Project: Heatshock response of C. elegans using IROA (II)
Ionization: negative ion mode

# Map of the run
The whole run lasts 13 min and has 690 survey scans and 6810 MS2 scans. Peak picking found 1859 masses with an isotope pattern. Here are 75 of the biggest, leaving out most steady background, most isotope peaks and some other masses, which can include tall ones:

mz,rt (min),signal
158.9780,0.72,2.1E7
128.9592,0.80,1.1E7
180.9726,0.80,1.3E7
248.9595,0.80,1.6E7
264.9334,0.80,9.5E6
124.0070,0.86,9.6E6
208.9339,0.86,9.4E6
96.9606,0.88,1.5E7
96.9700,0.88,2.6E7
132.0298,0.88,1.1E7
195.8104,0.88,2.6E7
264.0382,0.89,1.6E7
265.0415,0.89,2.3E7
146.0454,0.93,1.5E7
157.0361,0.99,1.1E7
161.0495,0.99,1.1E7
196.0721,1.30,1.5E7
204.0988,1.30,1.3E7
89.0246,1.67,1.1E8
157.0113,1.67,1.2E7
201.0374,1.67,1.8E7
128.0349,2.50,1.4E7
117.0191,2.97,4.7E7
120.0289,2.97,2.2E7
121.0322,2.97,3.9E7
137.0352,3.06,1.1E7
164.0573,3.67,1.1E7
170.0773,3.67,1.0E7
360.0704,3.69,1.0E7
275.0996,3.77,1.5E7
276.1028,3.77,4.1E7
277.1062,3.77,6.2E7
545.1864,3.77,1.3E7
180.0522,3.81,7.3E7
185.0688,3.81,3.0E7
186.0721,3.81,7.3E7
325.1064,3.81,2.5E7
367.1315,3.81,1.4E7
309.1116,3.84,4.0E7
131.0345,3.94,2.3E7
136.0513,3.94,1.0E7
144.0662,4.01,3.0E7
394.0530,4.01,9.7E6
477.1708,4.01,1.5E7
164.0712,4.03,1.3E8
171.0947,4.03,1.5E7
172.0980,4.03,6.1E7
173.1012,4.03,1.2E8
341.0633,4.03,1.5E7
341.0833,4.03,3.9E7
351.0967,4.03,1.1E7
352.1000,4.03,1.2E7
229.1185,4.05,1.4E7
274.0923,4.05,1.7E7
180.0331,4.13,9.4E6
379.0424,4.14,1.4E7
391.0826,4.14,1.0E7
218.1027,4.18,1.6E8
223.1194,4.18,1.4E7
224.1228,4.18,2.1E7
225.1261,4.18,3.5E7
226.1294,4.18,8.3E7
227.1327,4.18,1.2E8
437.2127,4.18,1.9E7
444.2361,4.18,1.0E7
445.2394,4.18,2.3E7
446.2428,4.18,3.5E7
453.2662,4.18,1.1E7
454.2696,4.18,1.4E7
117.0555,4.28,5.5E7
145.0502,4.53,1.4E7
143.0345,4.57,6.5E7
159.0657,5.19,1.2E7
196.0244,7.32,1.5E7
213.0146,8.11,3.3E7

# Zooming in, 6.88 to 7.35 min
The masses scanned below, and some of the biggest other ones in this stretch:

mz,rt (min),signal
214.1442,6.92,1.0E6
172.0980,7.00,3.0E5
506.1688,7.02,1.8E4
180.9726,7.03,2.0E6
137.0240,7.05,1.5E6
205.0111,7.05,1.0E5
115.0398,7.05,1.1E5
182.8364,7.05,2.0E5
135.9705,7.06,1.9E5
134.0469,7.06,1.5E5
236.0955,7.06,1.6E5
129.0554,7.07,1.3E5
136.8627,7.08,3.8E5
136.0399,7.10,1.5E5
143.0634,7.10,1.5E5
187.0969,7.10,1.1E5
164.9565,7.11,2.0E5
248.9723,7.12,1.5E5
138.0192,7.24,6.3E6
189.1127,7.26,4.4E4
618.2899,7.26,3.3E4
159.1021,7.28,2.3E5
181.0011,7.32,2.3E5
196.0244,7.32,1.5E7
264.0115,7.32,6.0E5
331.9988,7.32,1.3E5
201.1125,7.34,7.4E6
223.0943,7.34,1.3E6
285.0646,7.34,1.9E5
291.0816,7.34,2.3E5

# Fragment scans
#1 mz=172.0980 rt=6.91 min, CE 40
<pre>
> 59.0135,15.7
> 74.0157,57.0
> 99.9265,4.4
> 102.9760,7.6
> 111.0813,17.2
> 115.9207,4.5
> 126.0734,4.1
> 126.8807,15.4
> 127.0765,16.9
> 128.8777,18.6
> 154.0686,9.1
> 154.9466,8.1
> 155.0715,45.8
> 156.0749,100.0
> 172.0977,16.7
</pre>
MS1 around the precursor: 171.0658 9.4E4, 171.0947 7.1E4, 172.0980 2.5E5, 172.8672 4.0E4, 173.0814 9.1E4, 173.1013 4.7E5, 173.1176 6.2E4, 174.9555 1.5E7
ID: Mass differences fit NH3 to 155.0715, CH3NO to 127.0765. No formula scored well. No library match.

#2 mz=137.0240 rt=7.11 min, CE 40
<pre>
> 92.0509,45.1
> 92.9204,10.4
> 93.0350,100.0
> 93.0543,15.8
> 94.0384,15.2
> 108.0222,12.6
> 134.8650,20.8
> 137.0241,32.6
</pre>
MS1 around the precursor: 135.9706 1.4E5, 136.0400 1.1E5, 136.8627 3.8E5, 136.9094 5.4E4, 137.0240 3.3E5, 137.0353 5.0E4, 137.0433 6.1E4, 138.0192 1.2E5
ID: Ion C7H5O3-, likely [M-H]- of C7H6O3; structure open. (p = 0.95).
Ranked candidates for C7H6O3 [M-H]-:
  Salicylic acid, O=C(O)c1ccccc1O, p=0.45
  3-hydroxybenzoic acid, O=C(O)c1cccc(O)c1, p=0.16
  4-Hydroxybenzoic acid, O=C(O)c1ccc(O)cc1, p=0.16
  other, p=0.23
Peak formulas, by exact mass:
  93.0350 = C6H5O- (CO2 lost)
  108.0222 = C6H4O2-•
  137.0241 = C7H5O3- (precursor)

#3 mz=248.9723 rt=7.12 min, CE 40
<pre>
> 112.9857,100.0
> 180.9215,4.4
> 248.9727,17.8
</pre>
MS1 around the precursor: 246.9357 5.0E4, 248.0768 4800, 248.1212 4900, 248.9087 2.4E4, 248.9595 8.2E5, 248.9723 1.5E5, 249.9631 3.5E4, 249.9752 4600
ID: Reads as inorganic or metal-containing ion. A better scan would help confirm this. (p = 0.78) The spectrum may be mixed.

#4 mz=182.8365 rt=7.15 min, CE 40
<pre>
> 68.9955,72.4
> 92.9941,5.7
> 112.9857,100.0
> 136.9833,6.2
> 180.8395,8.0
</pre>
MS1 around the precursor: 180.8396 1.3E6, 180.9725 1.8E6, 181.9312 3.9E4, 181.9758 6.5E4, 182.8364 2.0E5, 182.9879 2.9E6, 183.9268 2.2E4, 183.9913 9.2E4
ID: Reads as inorganic or metal-containing ion. (p = 0.80) The spectrum may be mixed.

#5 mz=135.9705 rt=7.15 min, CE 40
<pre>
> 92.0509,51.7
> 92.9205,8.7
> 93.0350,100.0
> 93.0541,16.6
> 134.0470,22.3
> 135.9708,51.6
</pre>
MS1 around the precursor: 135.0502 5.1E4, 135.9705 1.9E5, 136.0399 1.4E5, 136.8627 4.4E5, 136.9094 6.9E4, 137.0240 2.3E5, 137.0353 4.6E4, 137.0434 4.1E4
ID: Best ion formula, uncertain: C2H2NO4S-. A better scan would help confirm this.

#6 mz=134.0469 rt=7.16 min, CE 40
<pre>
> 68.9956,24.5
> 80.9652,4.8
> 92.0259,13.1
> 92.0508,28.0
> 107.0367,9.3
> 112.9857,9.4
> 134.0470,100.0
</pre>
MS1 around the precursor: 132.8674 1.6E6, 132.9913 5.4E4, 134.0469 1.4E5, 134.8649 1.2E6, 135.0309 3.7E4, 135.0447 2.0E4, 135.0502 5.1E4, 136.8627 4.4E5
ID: Mass differences fit HCN to 107.0367. No formula scored well. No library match.

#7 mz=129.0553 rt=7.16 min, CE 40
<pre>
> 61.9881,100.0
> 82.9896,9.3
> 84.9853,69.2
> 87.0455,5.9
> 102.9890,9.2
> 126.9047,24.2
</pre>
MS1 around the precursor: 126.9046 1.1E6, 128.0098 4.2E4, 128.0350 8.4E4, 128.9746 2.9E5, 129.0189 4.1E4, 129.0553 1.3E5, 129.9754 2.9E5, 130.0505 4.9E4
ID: Composition C6H9O3-; not identified further. Much of the strong signal is not assigned to this ion. The spectrum may be mixed.

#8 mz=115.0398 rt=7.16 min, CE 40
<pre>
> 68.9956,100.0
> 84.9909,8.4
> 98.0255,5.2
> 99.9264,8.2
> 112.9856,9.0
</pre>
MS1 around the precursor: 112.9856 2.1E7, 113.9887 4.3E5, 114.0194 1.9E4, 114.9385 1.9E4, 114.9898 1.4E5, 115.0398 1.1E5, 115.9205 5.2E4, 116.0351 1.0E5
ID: Best ion formula, uncertain: C5H7O3-. Much of the strong signal is not assigned to this ion. The spectrum may be mixed.

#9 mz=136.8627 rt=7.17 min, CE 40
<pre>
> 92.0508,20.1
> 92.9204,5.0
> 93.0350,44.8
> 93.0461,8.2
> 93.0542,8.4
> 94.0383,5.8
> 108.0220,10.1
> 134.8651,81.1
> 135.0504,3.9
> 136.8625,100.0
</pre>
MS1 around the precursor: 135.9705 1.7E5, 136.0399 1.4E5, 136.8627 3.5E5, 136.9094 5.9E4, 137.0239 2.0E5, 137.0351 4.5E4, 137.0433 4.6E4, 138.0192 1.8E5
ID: No formula scored well. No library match. The spectrum may be mixed.

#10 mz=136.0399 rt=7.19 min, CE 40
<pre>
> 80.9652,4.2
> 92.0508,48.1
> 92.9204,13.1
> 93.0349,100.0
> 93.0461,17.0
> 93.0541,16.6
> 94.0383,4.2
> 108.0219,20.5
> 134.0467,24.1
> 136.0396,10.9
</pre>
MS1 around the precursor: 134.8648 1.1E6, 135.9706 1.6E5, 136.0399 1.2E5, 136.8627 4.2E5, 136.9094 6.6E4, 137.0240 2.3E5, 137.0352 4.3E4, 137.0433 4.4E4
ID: Mass differences fit HNCO to 93.0349, CO2 to 92.0508. No formula scored well. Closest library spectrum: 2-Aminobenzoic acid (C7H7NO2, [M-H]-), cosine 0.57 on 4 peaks; too weak to name it. The spectrum may be mixed.

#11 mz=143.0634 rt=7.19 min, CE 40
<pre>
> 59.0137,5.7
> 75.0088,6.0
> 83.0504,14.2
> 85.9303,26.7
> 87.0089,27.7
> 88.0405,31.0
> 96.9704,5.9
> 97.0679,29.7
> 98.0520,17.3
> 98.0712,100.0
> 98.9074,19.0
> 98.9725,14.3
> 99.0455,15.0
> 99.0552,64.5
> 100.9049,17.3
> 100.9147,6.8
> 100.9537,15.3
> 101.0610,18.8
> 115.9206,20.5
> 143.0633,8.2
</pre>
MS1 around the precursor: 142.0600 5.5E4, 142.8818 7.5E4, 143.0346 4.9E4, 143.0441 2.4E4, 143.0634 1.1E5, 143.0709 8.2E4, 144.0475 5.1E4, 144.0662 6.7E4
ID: No formula scored well. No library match. The spectrum may be mixed.

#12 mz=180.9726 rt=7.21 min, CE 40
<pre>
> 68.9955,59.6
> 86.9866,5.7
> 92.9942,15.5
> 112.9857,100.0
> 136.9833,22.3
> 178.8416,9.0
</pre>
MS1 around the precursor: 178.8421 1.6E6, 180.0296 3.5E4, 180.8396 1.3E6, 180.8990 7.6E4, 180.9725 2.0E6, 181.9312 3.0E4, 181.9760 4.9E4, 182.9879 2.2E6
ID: [M-H+HCOONa]- of C2HF3O2; best candidate, uncertain: Trifluoroacetic acid, O=C(O)C(F)(F)F. Another ion of the same compound would help confirm this. (p = 0.67).
Peak formulas, by exact mass:
  68.9955 = CF3-
  86.9866 = CHFNaO2- (C2F2O2 lost)
  112.9857 = C2F3O2- (CHNaO2 lost)
  136.9833 = C2HF3NaO2- (CO2 lost)

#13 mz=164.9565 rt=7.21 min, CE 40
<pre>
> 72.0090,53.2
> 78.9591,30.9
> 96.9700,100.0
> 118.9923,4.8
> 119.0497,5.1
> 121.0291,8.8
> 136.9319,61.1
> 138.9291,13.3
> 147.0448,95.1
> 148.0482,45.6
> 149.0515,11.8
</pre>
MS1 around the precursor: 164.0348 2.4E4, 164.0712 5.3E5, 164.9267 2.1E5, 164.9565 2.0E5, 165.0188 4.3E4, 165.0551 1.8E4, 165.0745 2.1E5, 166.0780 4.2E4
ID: No formula scored well. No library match. The spectrum may be mixed.

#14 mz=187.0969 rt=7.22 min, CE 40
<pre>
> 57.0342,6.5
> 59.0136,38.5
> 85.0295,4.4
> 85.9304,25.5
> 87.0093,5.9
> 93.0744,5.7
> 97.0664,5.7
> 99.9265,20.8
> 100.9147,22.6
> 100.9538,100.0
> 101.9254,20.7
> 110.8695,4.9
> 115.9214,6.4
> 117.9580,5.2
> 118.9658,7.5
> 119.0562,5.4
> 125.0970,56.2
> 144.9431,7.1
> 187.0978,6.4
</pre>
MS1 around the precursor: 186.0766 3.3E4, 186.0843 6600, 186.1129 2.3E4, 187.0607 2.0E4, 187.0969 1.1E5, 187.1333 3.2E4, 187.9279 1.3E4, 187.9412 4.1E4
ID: Composition C9H15O4-; not identified further. Much of the strong signal is not assigned to this ion.

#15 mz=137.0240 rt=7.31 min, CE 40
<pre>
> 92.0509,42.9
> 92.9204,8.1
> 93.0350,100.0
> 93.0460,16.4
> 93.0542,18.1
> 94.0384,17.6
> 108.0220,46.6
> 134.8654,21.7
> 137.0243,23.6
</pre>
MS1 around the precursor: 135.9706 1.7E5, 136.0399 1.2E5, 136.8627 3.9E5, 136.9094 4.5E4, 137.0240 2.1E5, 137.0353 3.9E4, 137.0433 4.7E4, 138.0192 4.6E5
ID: Ion C7H5O3-, likely [M-H]- of C7H6O3; structure open. (p = 0.94).
Ranked candidates for C7H6O3 [M-H]-:
  Salicylic acid, O=C(O)c1ccccc1O, p=0.44
  3-hydroxybenzoic acid, O=C(O)c1cccc(O)c1, p=0.16
  4-Hydroxybenzoic acid, O=C(O)c1ccc(O)cc1, p=0.16
  other, p=0.24
Peak formulas, by exact mass:
  93.0350 = C6H5O- (CO2 lost)
  108.0220 = C6H4O2-•
  137.0243 = C7H5O3- (precursor)

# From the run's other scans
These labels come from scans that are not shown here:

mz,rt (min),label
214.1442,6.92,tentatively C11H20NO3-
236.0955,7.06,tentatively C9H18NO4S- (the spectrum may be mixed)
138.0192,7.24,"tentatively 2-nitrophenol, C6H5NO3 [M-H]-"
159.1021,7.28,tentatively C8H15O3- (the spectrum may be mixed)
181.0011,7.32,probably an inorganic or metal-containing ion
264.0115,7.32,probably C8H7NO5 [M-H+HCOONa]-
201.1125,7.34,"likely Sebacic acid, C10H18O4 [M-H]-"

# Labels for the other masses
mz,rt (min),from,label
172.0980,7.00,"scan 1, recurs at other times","not assigned (perhaps background, or a peak's tail)"
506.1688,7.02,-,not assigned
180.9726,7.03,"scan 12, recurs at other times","tentatively Trifluoroacetic acid, C2HF3O2 [M-H+HCOONa]-, usually a lab contaminant (perhaps background, or a peak's tail)"
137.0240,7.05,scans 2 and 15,probably C7H6O3 [M-H]-
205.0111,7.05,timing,probably [M-H+HCOONa]- of the molecule that gives 137.0240 (C7H6O3)
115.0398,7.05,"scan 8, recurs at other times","tentatively C5H7O3- (the spectrum may be mixed) (perhaps background, or a peak's tail)"
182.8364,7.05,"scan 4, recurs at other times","probably an inorganic or metal-containing ion (perhaps background, or a peak's tail)"
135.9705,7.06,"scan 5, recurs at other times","tentatively C2H2NO4S- (perhaps background, or a peak's tail)"
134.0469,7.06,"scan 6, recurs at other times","not assigned (perhaps background, or a peak's tail)"
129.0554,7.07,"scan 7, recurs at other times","probably C6H9O3- (the spectrum may be mixed) (perhaps background, or a peak's tail)"
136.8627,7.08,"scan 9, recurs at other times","not assigned (perhaps background, or a peak's tail)"
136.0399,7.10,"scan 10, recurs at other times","not assigned (perhaps background, or a peak's tail)"
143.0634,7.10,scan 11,not assigned
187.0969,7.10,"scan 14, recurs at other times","probably C9H15O4- (the spectrum may be mixed) (perhaps background, or a peak's tail)"
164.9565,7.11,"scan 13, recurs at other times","not assigned (perhaps background, or a peak's tail)"
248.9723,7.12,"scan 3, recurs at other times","probably an inorganic or metal-containing ion (perhaps background, or a peak's tail)"
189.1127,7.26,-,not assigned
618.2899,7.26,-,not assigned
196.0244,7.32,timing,probably [M-H]- of the molecule that gives 264.0115 (C8H7NO5)
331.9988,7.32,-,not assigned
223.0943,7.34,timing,probably [M+Na-2H]- of the molecule that gives 201.1125 (likely Sebacic acid)
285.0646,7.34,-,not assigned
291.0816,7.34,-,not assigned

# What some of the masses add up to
- At 7.05 min, 2 masses probably come from one molecule, C7H6O3: 137.0240 [M-H]- and 205.0111 [M-H+HCOONa]-.
- At 7.32 min, 2 masses probably come from one molecule, C8H7NO5: 264.0115 [M-H+HCOONa]- and 196.0244 [M-H]-.
- At 7.34 min, 2 masses probably come from one molecule, likely Sebacic acid (C10H18O4): 201.1125 [M-H]- and 223.0943 [M+Na-2H]-.